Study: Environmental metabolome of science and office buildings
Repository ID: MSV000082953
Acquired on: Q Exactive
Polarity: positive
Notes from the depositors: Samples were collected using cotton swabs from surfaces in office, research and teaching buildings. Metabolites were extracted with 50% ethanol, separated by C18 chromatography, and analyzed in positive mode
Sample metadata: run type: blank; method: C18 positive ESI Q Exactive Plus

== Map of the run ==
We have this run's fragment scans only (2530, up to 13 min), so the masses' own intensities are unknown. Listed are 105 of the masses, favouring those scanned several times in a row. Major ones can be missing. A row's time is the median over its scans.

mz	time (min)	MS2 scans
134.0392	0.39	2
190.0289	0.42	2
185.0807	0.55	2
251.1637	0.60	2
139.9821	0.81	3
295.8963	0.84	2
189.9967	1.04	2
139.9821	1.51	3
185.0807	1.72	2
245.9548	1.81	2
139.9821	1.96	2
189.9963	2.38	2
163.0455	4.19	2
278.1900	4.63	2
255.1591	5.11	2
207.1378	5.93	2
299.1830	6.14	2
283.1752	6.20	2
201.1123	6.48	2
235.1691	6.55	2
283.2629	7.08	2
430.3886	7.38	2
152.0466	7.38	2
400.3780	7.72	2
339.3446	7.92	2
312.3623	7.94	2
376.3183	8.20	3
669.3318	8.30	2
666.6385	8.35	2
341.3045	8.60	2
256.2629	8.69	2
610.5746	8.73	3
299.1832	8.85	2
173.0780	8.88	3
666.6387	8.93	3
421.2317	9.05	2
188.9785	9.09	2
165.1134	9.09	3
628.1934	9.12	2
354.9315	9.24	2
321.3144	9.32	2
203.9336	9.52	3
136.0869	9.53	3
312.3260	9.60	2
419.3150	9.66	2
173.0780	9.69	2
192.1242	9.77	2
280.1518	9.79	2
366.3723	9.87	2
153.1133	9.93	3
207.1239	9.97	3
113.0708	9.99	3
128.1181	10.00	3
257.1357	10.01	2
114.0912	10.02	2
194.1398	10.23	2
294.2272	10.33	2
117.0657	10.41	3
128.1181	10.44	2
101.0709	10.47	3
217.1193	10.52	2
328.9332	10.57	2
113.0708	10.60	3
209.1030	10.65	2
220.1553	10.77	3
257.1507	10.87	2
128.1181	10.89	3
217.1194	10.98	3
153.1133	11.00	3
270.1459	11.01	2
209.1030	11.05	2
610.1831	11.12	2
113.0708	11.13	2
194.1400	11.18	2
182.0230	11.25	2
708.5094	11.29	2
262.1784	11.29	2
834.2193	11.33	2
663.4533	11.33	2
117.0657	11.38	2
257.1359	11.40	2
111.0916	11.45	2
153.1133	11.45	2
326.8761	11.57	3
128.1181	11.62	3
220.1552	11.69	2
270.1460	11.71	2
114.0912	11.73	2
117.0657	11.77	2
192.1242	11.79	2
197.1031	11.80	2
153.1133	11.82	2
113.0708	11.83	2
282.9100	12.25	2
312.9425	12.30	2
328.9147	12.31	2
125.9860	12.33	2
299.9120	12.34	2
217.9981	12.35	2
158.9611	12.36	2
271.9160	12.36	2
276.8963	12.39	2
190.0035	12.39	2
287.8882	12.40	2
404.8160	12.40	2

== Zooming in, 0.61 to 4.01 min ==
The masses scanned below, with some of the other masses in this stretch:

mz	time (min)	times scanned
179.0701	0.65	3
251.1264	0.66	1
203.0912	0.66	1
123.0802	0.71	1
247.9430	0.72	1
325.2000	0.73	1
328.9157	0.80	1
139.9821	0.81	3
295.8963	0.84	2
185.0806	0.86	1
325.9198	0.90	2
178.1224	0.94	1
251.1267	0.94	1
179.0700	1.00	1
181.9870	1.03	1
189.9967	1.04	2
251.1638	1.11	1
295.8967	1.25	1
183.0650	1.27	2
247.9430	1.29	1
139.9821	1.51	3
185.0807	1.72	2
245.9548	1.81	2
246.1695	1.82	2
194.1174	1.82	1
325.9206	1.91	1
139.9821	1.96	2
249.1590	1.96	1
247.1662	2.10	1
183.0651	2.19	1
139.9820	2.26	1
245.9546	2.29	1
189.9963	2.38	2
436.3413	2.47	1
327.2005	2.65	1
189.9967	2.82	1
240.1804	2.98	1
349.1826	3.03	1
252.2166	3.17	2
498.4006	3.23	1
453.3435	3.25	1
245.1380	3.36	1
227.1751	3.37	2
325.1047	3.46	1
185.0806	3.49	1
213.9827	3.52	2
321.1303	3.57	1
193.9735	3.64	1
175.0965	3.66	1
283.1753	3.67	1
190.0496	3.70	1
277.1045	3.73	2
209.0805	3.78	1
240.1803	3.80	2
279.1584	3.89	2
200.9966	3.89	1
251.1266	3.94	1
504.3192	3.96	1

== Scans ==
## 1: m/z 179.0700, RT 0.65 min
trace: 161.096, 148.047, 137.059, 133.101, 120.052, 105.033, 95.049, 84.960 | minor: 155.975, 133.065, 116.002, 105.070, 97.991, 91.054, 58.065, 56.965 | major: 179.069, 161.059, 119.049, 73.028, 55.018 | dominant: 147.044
Ion C10H11O3+, likely [M+H]+ of C10H10O3; structure open. Estimated probability 0.95.

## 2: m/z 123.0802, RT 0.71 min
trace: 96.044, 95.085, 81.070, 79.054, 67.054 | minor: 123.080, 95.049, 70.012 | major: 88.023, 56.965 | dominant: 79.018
Ion C8H11O+, likely [M+H]+ of C8H10O; structure open. Estimated probability 0.97.

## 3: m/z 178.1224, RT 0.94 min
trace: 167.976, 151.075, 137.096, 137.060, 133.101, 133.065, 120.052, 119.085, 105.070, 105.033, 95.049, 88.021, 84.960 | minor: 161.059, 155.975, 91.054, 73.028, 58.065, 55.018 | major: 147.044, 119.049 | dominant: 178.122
The ion is C11H16NO+. Estimated probability 0.94.
Ranked candidates for C11H16NO [M]+: 0.33 trimethyl(phenacyl)azanium, C[N+](C)(C)CC(=O)c1ccccc1; 0.67 other

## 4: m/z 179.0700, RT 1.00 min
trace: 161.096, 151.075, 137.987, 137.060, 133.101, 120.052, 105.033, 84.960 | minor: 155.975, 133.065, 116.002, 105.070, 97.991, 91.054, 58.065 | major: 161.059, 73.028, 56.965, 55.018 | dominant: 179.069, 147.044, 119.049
Ion C10H11O3+, likely [M+H]+ of C10H10O3; structure open. Estimated probability 0.96.
Ranked candidates for C10H10O3 [M+H]+: 0.16 Coniferyl aldehyde, COc1cc(C=CC=O)ccc1O; 0.05 3-(3-hydroxy-4-methoxyphenyl)prop-2-enal, COc1ccc(C=CC=O)cc1O; 0.05 Methyl 4-hydroxycinnamate, COC(=O)C=Cc1ccc(O)cc1; 0.74 other

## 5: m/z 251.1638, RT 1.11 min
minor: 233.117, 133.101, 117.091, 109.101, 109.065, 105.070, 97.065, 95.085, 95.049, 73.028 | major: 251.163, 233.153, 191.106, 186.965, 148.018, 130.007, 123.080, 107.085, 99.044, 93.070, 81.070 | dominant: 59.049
The ion is C15H23O3+. Estimated probability 1.00.

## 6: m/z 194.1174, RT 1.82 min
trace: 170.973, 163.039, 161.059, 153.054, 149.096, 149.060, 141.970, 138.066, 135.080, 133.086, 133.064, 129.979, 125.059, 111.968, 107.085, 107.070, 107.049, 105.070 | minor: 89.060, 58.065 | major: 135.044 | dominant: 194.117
The ion is C11H16NO2+. Estimated probability 1.00.
Ranked candidates for C11H16NO2 [M]+: 0.15 (4-carboxyphenyl)methyl-trimethylazanium, C[N+](C)(C)Cc1ccc(C(=O)O)cc1; 0.85 other

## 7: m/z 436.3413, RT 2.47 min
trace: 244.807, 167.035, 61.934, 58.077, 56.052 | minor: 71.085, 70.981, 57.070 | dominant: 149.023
Ion C26H46NO4+, likely [M+NH4]+ of C26H42O4; structure open. Estimated probability 0.95. Likely class: Benzene and substituted derivatives.

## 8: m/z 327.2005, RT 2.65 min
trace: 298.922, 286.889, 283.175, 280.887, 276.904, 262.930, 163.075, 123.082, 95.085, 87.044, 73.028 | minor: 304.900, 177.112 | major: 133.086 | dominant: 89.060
[M+H]+ of C14H30O8: heptaethylene glycol, OCCOCCOCCOCCOCCOCCOCCO. Estimated probability 0.96. Likely class: Organooxygen compounds.
Ranked candidates for C14H30O8 [M+H]+: 0.96 heptaethylene glycol, OCCOCCOCCOCCOCCOCCOCCO; 0.04 other

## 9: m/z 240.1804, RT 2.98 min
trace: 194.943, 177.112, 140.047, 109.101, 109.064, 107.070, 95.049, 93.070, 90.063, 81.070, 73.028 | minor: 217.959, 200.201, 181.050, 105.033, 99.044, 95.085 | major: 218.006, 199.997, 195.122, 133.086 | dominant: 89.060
Ion C10H26NO5+, likely [M+NH4]+ of C10H22O5; structure open. Estimated probability 0.93. Likely class: Organooxygen compounds.
Ranked candidates for C10H22O5 [M+NH4]+: 0.32 3,6,9,12-Tetraoxatetradecan-1-ol, CCOCCOCCOCCOCCO; 0.68 other

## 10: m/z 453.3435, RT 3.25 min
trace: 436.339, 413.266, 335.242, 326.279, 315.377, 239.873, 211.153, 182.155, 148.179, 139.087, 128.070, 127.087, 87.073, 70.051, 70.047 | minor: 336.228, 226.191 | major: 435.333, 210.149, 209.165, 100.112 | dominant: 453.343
The ion is C24H45N4O4+. Estimated probability 1.00. Likely class: Lactams.

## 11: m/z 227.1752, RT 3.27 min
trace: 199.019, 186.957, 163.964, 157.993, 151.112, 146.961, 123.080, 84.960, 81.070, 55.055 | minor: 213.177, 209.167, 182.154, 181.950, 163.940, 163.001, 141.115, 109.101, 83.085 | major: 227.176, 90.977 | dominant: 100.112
The ion is C12H23N2O2+. Estimated probability 0.96.

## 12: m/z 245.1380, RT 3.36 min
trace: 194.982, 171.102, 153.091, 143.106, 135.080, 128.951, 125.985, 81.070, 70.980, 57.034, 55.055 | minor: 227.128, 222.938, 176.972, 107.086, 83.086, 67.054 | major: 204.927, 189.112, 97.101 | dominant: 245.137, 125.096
The ion is C12H21O5+. Estimated probability 1.00.

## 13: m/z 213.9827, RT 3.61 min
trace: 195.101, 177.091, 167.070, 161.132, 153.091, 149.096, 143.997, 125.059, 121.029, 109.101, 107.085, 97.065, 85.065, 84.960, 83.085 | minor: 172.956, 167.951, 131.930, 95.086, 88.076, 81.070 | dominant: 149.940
Not annotated.

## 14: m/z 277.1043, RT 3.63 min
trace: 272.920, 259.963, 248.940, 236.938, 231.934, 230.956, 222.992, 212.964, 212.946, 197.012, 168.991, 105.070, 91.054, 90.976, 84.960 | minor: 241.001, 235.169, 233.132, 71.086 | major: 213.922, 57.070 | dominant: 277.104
Tentative composition C10H22KO6+. Another ion of the same compound would help confirm this.

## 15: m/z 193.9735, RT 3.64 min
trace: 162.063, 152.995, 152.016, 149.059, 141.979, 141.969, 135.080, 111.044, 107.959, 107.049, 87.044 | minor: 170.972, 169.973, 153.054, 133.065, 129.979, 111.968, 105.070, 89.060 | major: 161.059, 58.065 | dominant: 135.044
Unknown.

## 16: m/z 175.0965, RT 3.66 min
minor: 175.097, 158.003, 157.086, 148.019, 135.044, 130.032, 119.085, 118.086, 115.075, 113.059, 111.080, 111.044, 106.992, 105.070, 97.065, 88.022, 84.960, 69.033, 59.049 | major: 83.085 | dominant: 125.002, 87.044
Tentative composition C8H15O4+. Estimated probability 0.62.

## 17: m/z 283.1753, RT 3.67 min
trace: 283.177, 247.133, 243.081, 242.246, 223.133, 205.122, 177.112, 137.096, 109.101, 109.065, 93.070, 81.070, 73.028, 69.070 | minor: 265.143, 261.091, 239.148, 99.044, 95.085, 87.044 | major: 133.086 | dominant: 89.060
Tentatively Hexaethylene glycol, OCCOCCOCCOCCOCCOCCO (C12H26O7, [M+H]+). Estimated probability 0.57. Likely class: Organooxygen compounds.
Ranked candidates for C12H26O7 [M+H]+: 0.57 Hexaethylene glycol, OCCOCCOCCOCCOCCOCCO; 0.43 other

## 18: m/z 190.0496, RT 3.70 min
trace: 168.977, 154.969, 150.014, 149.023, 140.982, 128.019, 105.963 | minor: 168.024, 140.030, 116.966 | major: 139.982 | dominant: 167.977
The ion is C10H8NO3+. Another ion of the same compound would help confirm this. Some main peaks are unassigned, so the spectrum may be mixed.

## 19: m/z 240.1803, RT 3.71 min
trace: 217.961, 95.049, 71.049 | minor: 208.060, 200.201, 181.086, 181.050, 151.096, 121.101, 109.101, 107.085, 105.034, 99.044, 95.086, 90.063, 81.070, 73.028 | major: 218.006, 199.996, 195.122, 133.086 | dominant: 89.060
Ion C10H26NO5+, likely [M+NH4]+ of C10H22O5; structure open. Estimated probability 0.92. Likely class: Organooxygen compounds.
Ranked candidates for C10H22O5 [M+NH4]+: 0.32 3,6,9,12-Tetraoxatetradecan-1-ol, CCOCCOCCOCCOCCO; 0.68 other

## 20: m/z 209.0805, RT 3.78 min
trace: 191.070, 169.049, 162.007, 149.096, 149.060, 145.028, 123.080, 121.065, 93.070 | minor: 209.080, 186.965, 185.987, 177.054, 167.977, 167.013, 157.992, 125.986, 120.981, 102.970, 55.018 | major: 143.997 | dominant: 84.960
The ion is C11H13O4+. This scan alone may not settle the call. Some main peaks are unassigned, so the spectrum may be mixed.

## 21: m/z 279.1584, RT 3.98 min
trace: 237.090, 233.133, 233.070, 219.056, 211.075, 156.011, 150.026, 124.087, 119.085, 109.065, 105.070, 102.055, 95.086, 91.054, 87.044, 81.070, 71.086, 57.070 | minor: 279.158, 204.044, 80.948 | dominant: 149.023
Ion C16H23O4+, likely [M+H]+ of C16H22O4; structure open. Estimated probability 0.87. Likely class: Benzene and substituted derivatives. This scan alone may not settle the call.
Ranked candidates for C16H22O4 [M+H]+: 0.10 Dibutyl phthalate, CCCCOC(=O)c1ccccc1C(=O)OCCCC; 0.04 Diisobutyl phthalate, CC(C)COC(=O)c1ccccc1C(=O)OCC(C)C; 0.03 O=C1CCC2(CC1)OOC1(O2)C2CC3CC(C2)CC1C3; 0.03 MEHP, CCCCC(CC)COC(=O)c1ccccc1C(=O)O; 0.80 other

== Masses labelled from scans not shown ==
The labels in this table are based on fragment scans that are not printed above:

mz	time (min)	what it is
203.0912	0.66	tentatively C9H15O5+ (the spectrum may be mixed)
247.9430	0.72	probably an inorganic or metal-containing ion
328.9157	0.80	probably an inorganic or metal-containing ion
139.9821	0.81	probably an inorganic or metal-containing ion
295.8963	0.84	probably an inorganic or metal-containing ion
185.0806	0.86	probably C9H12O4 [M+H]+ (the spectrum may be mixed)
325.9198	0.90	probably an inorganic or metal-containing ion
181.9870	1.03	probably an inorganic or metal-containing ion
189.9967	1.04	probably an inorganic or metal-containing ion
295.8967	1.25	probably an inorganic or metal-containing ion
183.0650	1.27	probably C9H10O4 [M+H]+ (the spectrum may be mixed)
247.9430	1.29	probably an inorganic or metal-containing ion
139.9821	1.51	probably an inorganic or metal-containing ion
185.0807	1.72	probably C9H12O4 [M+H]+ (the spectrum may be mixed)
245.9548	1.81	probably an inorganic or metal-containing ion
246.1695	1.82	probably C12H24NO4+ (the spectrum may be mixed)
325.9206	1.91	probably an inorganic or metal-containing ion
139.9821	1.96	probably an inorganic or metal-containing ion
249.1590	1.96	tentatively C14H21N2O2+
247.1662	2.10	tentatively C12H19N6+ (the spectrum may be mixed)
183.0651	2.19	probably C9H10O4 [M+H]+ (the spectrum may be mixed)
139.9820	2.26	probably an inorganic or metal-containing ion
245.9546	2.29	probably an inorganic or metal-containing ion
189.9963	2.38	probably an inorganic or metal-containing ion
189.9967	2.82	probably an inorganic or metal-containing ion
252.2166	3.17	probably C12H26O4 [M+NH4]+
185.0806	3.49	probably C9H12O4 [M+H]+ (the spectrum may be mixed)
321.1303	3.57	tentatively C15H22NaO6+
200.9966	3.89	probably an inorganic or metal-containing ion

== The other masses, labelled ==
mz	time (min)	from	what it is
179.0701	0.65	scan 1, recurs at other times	probably C10H10O3 [M+H]+ (perhaps background, or a peak's tail)
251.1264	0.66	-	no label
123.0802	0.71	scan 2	probably C8H10O [M+H]+
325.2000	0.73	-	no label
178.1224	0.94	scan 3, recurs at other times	C11H16NO+ (perhaps background, or a peak's tail)
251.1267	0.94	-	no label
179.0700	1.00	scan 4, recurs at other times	probably C10H10O3 [M+H]+ (perhaps background, or a peak's tail)
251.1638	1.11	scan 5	C15H23O3+
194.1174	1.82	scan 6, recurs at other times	C11H16NO2+ (perhaps background, or a peak's tail)
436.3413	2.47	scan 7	probably C26H42O4 [M+NH4]+
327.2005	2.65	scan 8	heptaethylene glycol, C14H30O8 [M+H]+, usually a lab contaminant
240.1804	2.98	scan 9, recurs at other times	probably C10H22O5 [M+NH4]+ (perhaps background, or a peak's tail)
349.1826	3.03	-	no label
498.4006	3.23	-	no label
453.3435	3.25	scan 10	C24H45N4O4+
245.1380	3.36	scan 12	C12H21O5+
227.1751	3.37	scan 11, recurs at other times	C12H23N2O2+ (perhaps background, or a peak's tail)
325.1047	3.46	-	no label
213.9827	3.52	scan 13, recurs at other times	no label (perhaps background, or a peak's tail)
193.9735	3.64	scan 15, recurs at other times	no label (perhaps background, or a peak's tail)
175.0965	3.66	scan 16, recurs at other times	tentatively C8H15O4+ (perhaps background, or a peak's tail)
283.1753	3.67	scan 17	tentatively Hexaethylene glycol, C12H26O7 [M+H]+, usually a lab contaminant
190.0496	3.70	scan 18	probably C10H8NO3+ (the spectrum may be mixed)
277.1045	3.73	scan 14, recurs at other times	tentatively C10H22KO6+ (perhaps background, or a peak's tail)
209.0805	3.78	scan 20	probably C11H13O4+ (the spectrum may be mixed)
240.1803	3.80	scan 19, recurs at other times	probably C10H22O5 [M+NH4]+ (perhaps background, or a peak's tail)
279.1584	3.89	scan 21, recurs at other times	probably C16H22O4 [M+H]+ (perhaps background, or a peak's tail)
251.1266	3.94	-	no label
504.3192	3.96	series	probably a PEG-type polymer or detergent, one of a series 44.026 Da apart in neutral mass